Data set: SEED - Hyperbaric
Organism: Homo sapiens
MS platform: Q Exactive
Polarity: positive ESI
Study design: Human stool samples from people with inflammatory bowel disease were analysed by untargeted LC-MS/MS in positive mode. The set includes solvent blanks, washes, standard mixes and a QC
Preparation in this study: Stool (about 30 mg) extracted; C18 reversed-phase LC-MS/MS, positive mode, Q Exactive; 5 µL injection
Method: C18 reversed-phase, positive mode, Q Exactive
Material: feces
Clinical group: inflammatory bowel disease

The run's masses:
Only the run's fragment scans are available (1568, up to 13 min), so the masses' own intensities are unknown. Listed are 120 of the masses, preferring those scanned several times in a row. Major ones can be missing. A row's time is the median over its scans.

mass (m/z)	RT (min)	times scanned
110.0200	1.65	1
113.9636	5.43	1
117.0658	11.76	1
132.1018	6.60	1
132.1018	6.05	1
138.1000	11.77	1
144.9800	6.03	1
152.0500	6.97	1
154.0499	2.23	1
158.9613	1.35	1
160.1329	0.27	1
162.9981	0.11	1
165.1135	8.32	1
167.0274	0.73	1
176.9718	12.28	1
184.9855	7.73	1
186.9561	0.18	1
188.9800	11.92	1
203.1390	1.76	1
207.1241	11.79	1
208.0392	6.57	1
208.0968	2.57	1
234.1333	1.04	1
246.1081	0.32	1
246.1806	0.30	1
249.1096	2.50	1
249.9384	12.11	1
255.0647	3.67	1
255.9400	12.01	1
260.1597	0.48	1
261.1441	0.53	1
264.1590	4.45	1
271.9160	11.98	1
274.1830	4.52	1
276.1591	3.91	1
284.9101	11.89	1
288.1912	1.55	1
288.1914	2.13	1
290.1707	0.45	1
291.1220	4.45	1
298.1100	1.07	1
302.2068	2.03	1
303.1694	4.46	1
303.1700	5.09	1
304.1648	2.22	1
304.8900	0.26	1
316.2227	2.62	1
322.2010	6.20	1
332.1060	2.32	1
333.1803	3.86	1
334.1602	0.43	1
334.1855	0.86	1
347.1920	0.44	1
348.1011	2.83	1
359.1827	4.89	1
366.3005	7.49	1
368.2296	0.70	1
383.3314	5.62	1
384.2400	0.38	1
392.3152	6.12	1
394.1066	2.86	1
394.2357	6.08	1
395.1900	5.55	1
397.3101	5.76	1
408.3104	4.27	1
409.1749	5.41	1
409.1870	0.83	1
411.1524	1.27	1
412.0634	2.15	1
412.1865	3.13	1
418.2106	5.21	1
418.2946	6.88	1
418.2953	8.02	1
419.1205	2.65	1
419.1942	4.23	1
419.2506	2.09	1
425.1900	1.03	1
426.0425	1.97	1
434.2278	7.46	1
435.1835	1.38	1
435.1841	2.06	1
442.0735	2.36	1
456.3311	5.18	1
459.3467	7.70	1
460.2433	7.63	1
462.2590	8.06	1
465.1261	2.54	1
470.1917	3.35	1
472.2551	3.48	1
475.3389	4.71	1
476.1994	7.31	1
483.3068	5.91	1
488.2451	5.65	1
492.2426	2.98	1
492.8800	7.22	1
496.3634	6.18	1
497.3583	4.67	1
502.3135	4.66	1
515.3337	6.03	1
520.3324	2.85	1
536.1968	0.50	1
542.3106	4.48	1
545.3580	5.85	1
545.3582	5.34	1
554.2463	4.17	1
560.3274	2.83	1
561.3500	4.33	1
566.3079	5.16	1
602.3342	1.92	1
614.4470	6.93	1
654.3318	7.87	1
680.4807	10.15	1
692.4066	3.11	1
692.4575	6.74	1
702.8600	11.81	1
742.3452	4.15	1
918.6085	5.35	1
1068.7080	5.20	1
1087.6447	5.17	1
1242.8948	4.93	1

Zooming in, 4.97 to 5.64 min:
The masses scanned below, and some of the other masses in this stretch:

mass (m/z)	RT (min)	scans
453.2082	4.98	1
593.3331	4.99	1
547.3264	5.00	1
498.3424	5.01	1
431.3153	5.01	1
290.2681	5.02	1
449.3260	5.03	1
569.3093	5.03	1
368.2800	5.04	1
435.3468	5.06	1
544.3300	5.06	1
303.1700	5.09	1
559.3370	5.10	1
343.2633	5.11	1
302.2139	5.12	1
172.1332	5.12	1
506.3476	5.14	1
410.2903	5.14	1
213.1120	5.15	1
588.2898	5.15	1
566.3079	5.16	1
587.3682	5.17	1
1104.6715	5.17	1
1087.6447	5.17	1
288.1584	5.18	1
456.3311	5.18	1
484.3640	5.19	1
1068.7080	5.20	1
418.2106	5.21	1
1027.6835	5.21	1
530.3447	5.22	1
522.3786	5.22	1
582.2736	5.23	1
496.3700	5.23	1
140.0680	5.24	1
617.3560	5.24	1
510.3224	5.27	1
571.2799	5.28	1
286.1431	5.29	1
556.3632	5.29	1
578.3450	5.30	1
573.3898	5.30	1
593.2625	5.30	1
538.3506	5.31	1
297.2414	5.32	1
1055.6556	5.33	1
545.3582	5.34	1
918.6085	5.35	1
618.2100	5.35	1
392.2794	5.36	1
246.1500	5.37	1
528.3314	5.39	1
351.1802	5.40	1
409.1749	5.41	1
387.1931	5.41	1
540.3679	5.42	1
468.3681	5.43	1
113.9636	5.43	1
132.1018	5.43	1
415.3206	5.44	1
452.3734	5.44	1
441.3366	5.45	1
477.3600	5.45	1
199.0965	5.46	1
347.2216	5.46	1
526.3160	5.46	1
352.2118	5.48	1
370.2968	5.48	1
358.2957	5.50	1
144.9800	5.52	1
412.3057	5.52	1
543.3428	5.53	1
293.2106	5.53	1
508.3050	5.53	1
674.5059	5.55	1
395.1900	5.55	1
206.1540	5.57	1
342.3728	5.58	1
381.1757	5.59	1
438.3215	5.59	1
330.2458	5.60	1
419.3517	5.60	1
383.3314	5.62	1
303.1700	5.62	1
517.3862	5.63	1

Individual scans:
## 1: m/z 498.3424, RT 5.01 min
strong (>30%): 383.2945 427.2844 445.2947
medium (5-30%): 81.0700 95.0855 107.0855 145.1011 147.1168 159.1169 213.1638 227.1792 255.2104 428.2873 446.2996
C27H48NO7+; most likely C27H44O7 as [M+NH4]+. No structure assigned. Confidence 0.98. Class: Steroids and steroid derivatives.
Structure candidates for C27H44O7 [M+NH4]+, most likely first: CC(CCCC(C(=O)O)C(=O)O)C1CCC2C3C(O)CC4CC(O)CCC4(C)C3CC(O)C12C (in silico) (0.13); something else (0.87)

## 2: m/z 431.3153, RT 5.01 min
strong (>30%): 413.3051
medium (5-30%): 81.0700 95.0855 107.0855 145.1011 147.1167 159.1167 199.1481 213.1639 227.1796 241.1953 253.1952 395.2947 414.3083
Neutral losses: H2O (water) to 413.3051. [M+H-2H2O]+ of C27H46O6; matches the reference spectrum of OC1CC2CC(O)CCC2(C)C2CC(O)C3(C)C(C(C)CCCC(CO)C(=O)O)CCC3C12.

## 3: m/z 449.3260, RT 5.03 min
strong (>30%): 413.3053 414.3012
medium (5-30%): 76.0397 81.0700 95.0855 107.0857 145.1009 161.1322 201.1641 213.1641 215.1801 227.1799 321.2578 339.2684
Appears at about the same time as scan 2, and the two masses fit one molecule, C27H46O6, as [M+H-2H2O]+ there and [M+H-H2O]+ here. That would make the ion C27H45O5+.

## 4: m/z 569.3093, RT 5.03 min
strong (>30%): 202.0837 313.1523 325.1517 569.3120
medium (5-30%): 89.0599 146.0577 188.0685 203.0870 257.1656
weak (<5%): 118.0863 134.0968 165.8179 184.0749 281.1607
Best ion formula, uncertain: C32H42N4NaO4+. Confidence 0.66.

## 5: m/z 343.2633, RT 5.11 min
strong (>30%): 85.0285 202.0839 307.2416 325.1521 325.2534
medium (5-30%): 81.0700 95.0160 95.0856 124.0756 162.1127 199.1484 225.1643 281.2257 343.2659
Mass differences fit H2O to 325.2534, 2 H2O to 307.2416. Fragments: 325.2534 C23H33O+, 307.2416 C23H31+, 281.2257 C21H29+, 225.1643 C17H21+, 95.0856 C7H11+, 85.0285 C4H5O2+. Best ion formula, uncertain: C23H35O2+. Confidence 0.54.
Structure candidates for C23H34O2 [M+H]+, most likely first: CC(CC=O)C1CCC2C3=CC=C4CC(O)CCC4(C)C3CCC21C (0.13); CC12CCC(O)CC1=CCC1C2CCC2(C)C1CC1CCCC(=O)C12 (0.08); something else (0.79)

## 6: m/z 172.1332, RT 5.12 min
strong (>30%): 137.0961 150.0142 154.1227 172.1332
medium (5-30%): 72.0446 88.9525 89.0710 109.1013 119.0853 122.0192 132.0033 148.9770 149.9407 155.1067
Mass differences fit H2O to 154.1227, H2O + NH3 to 137.0961. Likely gabapentin, NCC1(CC(=O)O)CCCCC1 or a close isomer (C9H17NO2, [M+H]+). Confidence 0.85.
Structure candidates for C9H17NO2 [M+H]+, most likely first: gabapentin, NCC1(CC(=O)O)CCCCC1 (0.46); something else (0.54)

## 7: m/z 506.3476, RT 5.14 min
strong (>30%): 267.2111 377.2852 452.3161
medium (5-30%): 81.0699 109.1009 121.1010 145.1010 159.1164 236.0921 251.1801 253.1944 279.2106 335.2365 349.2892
Mass differences fit 3 H2O to 452.3161. C29H48NO6+; most likely C29H47NO6 as [M+H]+. No structure assigned. Confidence 0.84.

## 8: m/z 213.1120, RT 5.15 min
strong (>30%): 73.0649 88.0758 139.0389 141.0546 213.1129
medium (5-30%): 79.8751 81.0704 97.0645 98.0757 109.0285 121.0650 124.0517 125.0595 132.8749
C11H17O4+; most likely C11H16O4 as [M+H]+. No structure assigned. Confidence 0.81.

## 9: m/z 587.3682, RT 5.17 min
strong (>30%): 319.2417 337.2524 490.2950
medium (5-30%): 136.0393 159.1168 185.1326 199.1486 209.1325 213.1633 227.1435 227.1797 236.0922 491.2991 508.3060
Assigned ions: 490.2950 C31H40NO4+, 337.2524 C24H33O+, 319.2417 C24H31+, 236.0922 C12H14NO4+. C33H51N2O7+; most likely C33H50N2O7 as [M+H]+. No structure assigned. Confidence 0.72.

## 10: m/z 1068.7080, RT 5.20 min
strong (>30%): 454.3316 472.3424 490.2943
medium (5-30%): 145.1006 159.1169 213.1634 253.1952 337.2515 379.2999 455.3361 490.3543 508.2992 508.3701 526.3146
Low-mass fragments fit 159.1169 C12H15+, 145.1006 C11H13+. Formula: undetermined. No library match.

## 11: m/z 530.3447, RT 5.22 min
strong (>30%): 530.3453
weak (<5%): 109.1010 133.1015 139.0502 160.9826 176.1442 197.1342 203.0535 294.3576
Composition C29H49NNaO6+; not identified further. Another ion of the same compound would help confirm this.

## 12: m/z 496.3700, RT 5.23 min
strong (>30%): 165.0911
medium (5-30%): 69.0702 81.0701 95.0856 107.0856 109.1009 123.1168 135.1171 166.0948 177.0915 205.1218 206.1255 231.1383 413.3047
Low-mass fragments fit 123.1168 C9H15+, 109.1009 C8H13+, 107.0856 C8H11+, 95.0856 C7H11+, 81.0701 C6H9+. Formula: undetermined. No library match.

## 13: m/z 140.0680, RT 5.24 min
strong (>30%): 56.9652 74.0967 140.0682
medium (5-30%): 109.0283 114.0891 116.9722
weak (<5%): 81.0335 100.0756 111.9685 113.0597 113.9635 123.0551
Formula: undetermined. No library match.

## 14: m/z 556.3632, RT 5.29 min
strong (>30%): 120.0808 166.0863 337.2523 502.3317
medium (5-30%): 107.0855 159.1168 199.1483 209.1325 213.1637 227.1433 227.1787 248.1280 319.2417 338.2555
Level 2: Phe-CA | C33H49NO6 | [M+H]+ | CC(CCC(=O)NC(Cc1ccccc1)C(=O)O)C1CCC2C3C(O)CC4CC(O)CCC4(C)C3CC(O)C12C

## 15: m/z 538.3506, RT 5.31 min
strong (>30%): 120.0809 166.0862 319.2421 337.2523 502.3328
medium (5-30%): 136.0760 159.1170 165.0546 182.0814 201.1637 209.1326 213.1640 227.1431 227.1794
Elutes with scan 14, and the two masses fit one molecule, C33H49NO6, as [M+H]+ there and [M+H-H2O]+ here. That would make the ion C33H48NO5+.

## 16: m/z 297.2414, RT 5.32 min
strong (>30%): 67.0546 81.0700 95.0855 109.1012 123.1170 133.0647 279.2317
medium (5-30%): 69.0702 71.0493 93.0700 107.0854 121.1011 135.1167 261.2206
Composition C18H33O3+; not identified further. Confidence 1.00.

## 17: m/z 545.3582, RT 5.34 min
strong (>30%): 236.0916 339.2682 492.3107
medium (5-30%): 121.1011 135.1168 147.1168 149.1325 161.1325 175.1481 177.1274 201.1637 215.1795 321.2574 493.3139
Tentatively CC(CCC(=O)Nc1ccc(O)c(C(=O)O)c1)C1CCC2C3C(O)CC4CC(O)CCC4(C)C3CCC12C or a related isomer (C31H45NO6, [M+NH4]+). Confidence 0.51.
Structure candidates for C31H45NO6 [M+NH4]+, most likely first: CC(CCC(=O)Nc1ccc(O)c(C(=O)O)c1)C1CCC2C3C(O)CC4CC(O)CCC4(C)C3CCC12C (0.22); something else (0.78)

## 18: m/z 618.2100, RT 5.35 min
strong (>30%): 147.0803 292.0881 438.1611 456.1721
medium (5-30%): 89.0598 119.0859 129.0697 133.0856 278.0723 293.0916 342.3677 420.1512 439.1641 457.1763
Low-mass fragments fit 133.0856 C6H13O3+, 129.0697 C10H9+, 119.0859 C9H11+, 89.0598 C4H9O2+. Formula: undetermined. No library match.

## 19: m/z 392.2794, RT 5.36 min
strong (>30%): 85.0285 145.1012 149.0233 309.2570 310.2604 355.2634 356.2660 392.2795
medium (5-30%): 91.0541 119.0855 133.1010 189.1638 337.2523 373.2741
Composition C23H38NO4+; not identified further. Confidence 0.94.

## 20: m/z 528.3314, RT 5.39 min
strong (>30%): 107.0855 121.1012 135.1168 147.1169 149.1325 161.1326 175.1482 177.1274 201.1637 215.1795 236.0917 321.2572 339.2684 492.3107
Elutes with scan 17, and the two masses fit one molecule, C31H45NO6, as [M+NH4]+ there and [M+H]+ here. So this ion is probably C31H46NO6+.

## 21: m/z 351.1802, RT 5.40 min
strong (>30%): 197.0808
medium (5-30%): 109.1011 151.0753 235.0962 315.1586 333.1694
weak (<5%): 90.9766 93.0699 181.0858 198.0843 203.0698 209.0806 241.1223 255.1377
Peaks explained: 333.1694 C19H25O5+, 235.0962 C13H15O4+, 197.0808 C10H13O4+. C19H27O6+; most likely C19H26O6 as [M+H]+. No structure assigned. Confidence 0.82.

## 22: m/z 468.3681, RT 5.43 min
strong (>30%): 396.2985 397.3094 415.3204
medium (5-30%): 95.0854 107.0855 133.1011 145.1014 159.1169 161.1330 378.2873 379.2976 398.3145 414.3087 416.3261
Likely trihydroxycholestanoic acid, CC(CCCC(C)C1CCC2C3C(O)CC4CC(O)CCC4(C)C3CC(O)C12C)C(=O)O (C27H46O5, [M+NH4]+). Confidence 0.74.
Structure candidates for C27H46O5 [M+NH4]+, most likely first: trihydroxycholestanoic acid, CC(CCCC(C)C1CCC2C3C(O)CC4CC(O)CCC4(C)C3CC(O)C12C)C(=O)O (0.74); CC(CCCC(C)C1CC(O)C2C3C(O)CC4CC(O)CCC4(C)C3CCC12C)C(=O)O (0.03); something else (0.23)

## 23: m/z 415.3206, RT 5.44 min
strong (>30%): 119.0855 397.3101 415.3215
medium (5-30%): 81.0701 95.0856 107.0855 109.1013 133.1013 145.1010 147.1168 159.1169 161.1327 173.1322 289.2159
Comes out with scan 22, and the two masses fit one molecule, C27H46O5, as [M+NH4]+ there and [M+H-2H2O]+ here. So this ion is probably C27H43O3+.

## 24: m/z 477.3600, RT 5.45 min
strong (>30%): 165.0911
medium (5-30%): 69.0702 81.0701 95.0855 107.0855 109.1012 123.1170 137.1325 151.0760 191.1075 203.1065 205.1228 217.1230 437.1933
C29H49O5+; most likely C29H48O5 as [M+H]+. No structure assigned. Confidence 0.83. Class: Prenol lipids.

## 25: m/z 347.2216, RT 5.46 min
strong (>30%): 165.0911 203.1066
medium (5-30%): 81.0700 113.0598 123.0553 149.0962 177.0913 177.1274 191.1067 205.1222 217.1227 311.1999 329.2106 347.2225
Composition C21H31O4+; not identified further. Possibly formed in the source. Confidence 1.00.

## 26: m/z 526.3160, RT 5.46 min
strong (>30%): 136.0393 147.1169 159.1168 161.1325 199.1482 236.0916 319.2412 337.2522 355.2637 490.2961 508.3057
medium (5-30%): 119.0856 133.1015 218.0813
Fragments: 508.3057 C31H42NO5+, 490.2961 C31H40NO4+, 355.2637 C24H35O2+, 337.2522 C24H33O+, 236.0916 C12H14NO4+, 136.0393 C7H6NO2+. Best ion formula, uncertain: C31H44NO6+. Confidence 0.80.

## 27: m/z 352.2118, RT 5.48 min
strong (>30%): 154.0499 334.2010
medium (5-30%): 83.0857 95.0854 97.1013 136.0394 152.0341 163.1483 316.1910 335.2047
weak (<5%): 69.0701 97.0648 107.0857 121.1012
Fragments: 334.2010 C19H28NO4+, 163.1483 C12H19+, 154.0499 C7H8NO3+, 152.0341 C7H6NO3+, 136.0394 C7H6NO2+, 97.1013 C7H13+. C19H30NO5+; most likely C19H29NO5 as [M+H]+. No structure assigned. Confidence 0.99.
Structure candidates for C19H29NO5 [M+H]+, most likely first: CCCCCCCCCC(O)CC(=O)Nc1ccc(O)c(C(=O)O)c1 (in silico) (0.10); CCCCCCCC(O)CCCC(=O)Nc1ccc(O)c(C(=O)O)c1 (in silico) (0.06); O=C(CCCCCCCCCCCO)Nc1ccc(O)c(C(=O)O)c1 (in silico) (0.05); something else (0.79)

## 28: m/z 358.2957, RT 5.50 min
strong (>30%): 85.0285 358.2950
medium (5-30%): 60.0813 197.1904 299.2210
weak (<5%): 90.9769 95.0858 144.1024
CAR 13:0, C20H39NO4, [M+H]+; acylcarnitine by its class-specific fragments.

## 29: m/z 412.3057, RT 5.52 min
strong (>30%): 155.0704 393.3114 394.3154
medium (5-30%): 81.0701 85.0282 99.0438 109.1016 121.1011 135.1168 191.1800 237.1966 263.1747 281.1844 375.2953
Composition C23H42NO5+; not identified further. This scan alone may not settle the call.

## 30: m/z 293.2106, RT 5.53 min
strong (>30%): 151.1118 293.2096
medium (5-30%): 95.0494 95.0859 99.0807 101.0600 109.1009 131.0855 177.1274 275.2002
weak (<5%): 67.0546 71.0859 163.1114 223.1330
Fragments: 151.1118 C10H15O+, 99.0807 C6H11O+, 95.0494 C6H7O+. Composition C18H29O3+; not identified further. Confidence 1.00.

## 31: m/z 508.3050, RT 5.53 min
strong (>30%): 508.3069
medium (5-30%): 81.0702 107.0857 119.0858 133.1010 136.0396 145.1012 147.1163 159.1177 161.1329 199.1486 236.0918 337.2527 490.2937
Assigned product ions: 490.2937 C31H40NO4+, 337.2527 C24H33O+, 159.1177 C12H15+. Composition C31H42NO5+; not identified further. Confidence 0.92.

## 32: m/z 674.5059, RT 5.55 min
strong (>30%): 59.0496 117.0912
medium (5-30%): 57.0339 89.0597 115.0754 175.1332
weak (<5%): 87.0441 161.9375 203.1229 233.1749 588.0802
Fragments: 175.1332 C9H19O3+, 117.0912 C6H13O2+, 59.0496 C3H7O+, 57.0339 C3H5O+. Best structure, with high confidence: PPG (11), CC(O)COC(C)COC(C)COC(C)COC(C)COC(C)COC(C)COC(C)COC(C)COC(C)COC(C)CO (C33H68O12, [M+NH4]+). Confidence 0.93.
Structure candidates for C33H68O12 [M+NH4]+, most likely first: PPG (11), CC(O)COC(C)COC(C)COC(C)COC(C)COC(C)COC(C)COC(C)COC(C)COC(C)COC(C)CO (0.93); something else (0.07)

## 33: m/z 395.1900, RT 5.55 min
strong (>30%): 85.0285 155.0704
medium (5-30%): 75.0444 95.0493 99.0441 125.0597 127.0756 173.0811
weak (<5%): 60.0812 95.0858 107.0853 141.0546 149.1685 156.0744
C17H31O10+; most likely C17H30O10 as [M+H]+. No structure assigned. Confidence 0.78.
Structure candidates for C17H30O10 [M+H]+, most likely first: COCC1OC(OC2C3COC(O3)C(OC)C2OC)C(OC)C(OC)C1O (in silico) (0.10); COCC1OC(OC2C3COC(O3)C(O)C2OC)C(OC)C(OC)C1OC (in silico) (0.03); COCC1OC(OC2C=C(OC)C(O)OC2CO)C(OC)C(OC)C1OC (0.03); COCC1OC(OC2C3COC(O3)C(OC)C2OC)C(O)C(OC)C1OC (in silico) (0.03); something else (0.81)

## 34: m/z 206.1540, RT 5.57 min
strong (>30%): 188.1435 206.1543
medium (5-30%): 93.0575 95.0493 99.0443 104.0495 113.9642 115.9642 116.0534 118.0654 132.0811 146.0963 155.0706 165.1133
C13H20NO+; most likely C13H19NO as [M+H]+. No structure assigned. Confidence 0.92.

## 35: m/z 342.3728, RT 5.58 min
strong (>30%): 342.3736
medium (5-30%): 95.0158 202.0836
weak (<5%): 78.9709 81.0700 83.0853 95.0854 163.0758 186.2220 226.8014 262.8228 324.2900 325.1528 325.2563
Low-mass fragments fit 95.0854 C7H11+, 83.0853 C6H11+, 81.0700 C6H9+. Formula: undetermined. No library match.

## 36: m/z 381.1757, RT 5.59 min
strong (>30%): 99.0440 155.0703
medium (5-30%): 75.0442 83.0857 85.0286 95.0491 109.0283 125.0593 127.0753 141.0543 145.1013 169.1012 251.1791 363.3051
Fragment formulas: 155.0703 C8H11O3+, 141.0543 C7H9O3+, 127.0753 C7H11O2+, 125.0593 C7H9O2+, 99.0440 C5H7O2+, 95.0491 C6H7O+. Composition C16H29O10+; not identified further. Confidence 0.98.

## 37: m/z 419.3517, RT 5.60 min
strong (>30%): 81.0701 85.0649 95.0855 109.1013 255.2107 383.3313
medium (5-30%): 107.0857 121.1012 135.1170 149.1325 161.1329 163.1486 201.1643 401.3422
Fragment formulas: 383.3313 C27H43O+, 109.1013 C8H13+, 81.0701 C6H9+. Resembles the [M+H]+ spectrum of Panaxadiol (CC1(C)CCCC(C)(C2CCC3(C)C2C(O)CC2C4(C)CCC(O)C(C)(C)C4CCC23C)O1, m/z 461.3989); the precursor differs by -C3H6. Ion C27H47O3+, neutral C27H46O3. The link is tentative.

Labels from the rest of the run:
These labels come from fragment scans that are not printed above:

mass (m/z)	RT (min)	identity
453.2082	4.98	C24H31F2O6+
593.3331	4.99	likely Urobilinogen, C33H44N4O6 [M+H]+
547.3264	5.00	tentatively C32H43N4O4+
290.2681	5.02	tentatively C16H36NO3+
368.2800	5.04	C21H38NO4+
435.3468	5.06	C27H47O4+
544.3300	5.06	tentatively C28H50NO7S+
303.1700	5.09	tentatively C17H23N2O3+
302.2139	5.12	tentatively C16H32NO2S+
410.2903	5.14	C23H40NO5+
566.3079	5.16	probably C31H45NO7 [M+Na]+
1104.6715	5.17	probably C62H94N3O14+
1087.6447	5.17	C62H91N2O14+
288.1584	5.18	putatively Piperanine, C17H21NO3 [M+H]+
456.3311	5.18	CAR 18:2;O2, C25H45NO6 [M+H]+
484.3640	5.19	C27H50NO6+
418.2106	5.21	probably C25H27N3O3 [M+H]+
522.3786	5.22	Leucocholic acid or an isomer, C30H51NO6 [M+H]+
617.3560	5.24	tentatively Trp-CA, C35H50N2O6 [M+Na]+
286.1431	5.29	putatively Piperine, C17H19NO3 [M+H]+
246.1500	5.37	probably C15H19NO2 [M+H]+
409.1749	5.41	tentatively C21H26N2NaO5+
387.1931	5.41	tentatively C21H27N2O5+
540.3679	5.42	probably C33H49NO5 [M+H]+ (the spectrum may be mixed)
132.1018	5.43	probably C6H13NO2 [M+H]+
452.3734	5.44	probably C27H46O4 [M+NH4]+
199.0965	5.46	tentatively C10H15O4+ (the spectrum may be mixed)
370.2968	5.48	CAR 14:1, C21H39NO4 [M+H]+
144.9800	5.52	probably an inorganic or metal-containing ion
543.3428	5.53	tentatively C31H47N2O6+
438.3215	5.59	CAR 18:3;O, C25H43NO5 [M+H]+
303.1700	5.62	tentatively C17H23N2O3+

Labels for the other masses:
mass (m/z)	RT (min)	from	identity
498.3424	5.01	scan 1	probably C27H44O7 [M+NH4]+
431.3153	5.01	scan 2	putatively CC(CCCC(CO)C(=O)O)C1CCC2C3C(O)CC4CC(O)CCC4(C)C3CC(O)C12C, C27H46O6 [M+H-2H2O]+
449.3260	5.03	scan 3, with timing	probably [M+H-H2O]+ of the molecule that gives 431.3153 (C27H46O6)
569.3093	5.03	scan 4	tentatively C32H42N4NaO4+
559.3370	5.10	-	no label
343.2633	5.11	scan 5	tentatively C23H35O2+
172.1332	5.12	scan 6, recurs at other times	likely gabapentin or an isomer, C9H17NO2 [M+H]+ (perhaps background, or a peak's tail)
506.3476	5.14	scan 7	probably C29H47NO6 [M+H]+
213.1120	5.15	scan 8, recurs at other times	probably C11H16O4 [M+H]+ (perhaps background, or a peak's tail)
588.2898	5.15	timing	probably [M+2Na-H]+ of the molecule that gives 566.3079 (C31H45NO7)
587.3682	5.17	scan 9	probably C33H50N2O7 [M+H]+
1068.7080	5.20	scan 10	no label
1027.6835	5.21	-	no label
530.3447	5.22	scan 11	probably C29H49NNaO6+
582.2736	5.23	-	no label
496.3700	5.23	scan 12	no label
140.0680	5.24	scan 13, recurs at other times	no label (perhaps background, or a peak's tail)
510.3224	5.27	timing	probably [M+H-H2O]+ of the molecule that gives 545.3582 (C31H45NO6)
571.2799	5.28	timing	probably [2M+H]+ of the molecule that gives 286.1431 (putatively Piperine)
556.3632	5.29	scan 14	putatively Phe-CA, C33H49NO6 [M+H]+
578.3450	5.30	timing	probably [M+Na]+ of the molecule that gives 556.3632 (putatively Phe-CA)
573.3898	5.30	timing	probably [M+NH4]+ of the molecule that gives 556.3632 (putatively Phe-CA)
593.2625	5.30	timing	probably [2M+Na]+ of the molecule that gives 286.1431 (putatively Piperine)
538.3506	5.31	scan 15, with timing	probably [M+H-H2O]+ of the molecule that gives 556.3632 (putatively Phe-CA)
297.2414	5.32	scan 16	C18H33O3+
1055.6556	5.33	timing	probably [2M+H]+ of the molecule that gives 545.3582 (C31H45NO6)
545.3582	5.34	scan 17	tentatively CC(CCC(=O)Nc1ccc(O)c(C(=O)O)c1)C1CCC2C3C(O)CC4CC(O)CCC4(C)C3CCC12C or an isomer, C31H45NO6 [M+NH4]+
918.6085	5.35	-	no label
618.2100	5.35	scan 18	no label
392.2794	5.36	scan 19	C23H38NO4+
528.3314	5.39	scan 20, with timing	probably [M+H]+ of the molecule that gives 545.3582 (C31H45NO6)
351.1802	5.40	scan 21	probably C19H26O6 [M+H]+
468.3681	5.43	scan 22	likely trihydroxycholestanoic acid, C27H46O5 [M+NH4]+
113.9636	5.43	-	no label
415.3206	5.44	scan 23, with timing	probably [M+H-2H2O]+ of the molecule that gives 468.3681 (likely trihydroxycholestanoic acid)
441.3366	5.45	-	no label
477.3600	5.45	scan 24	probably C29H48O5 [M+H]+
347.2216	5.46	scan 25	C21H31O4+
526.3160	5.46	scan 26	tentatively C31H44NO6+
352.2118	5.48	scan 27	probably C19H29NO5 [M+H]+
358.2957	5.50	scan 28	CAR 13:0, C20H39NO4 [M+H]+
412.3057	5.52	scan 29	probably C23H42NO5+
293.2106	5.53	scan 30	C18H29O3+
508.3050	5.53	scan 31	C31H42NO5+
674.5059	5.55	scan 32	PPG (11), C33H68O12 [M+NH4]+, usually a lab contaminant
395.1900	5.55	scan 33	probably C17H30O10 [M+H]+
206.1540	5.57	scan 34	probably C13H19NO [M+H]+
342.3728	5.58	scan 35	no label
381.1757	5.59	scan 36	C16H29O10+
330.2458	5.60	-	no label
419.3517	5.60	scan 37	probably C27H46O3 [M+H]+
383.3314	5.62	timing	probably [M+H-2H2O]+ of the molecule that gives 419.3517 (C27H46O3)
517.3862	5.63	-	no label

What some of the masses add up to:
- At 5.01 min, 2 masses probably come from one molecule, putatively CC(CCCC(CO)C(=O)O)C1CCC2C3C(O)CC4CC(O)CCC4(C)C3CC(O)C12C (C27H46O6): 431.3153 [M+H-2H2O]+ and 449.3260 [M+H-H2O]+.
- At 5.16 min, 2 masses probably come from one molecule, C31H45NO7: 566.3079 [M+Na]+ and 588.2898 [M+2Na-H]+.
- At 5.29 min, 3 masses probably come from one molecule, putatively Piperine (C17H19NO3): 286.1431 [M+H]+, 571.2799 [2M+H]+ and 593.2625 [2M+Na]+.
- At 5.29 min, 4 masses probably come from one molecule, putatively Phe-CA (C33H49NO6): 556.3632 [M+H]+, 578.3450 [M+Na]+, 573.3898 [M+NH4]+ and 538.3506 [M+H-H2O]+.
- At 5.34 min, 4 masses probably come from one molecule, tentatively CC(CCC(=O)Nc1ccc(O)c(C(=O)O)c1)C1CCC2C3C(O)CC4CC(O)CCC4(C)C3CCC12C or an isomer (C31H45NO6): 545.3582 [M+NH4]+, 528.3314 [M+H]+, 510.3224 [M+H-H2O]+ and 1055.6556 [2M+H]+.
- At 5.43 min, 2 masses probably come from one molecule, likely trihydroxycholestanoic acid (C27H46O5): 468.3681 [M+NH4]+ and 415.3206 [M+H-2H2O]+.
- At 5.60 min, 2 masses probably come from one molecule, C27H46O3: 419.3517 [M+H]+ and 383.3314 [M+H-2H2O]+.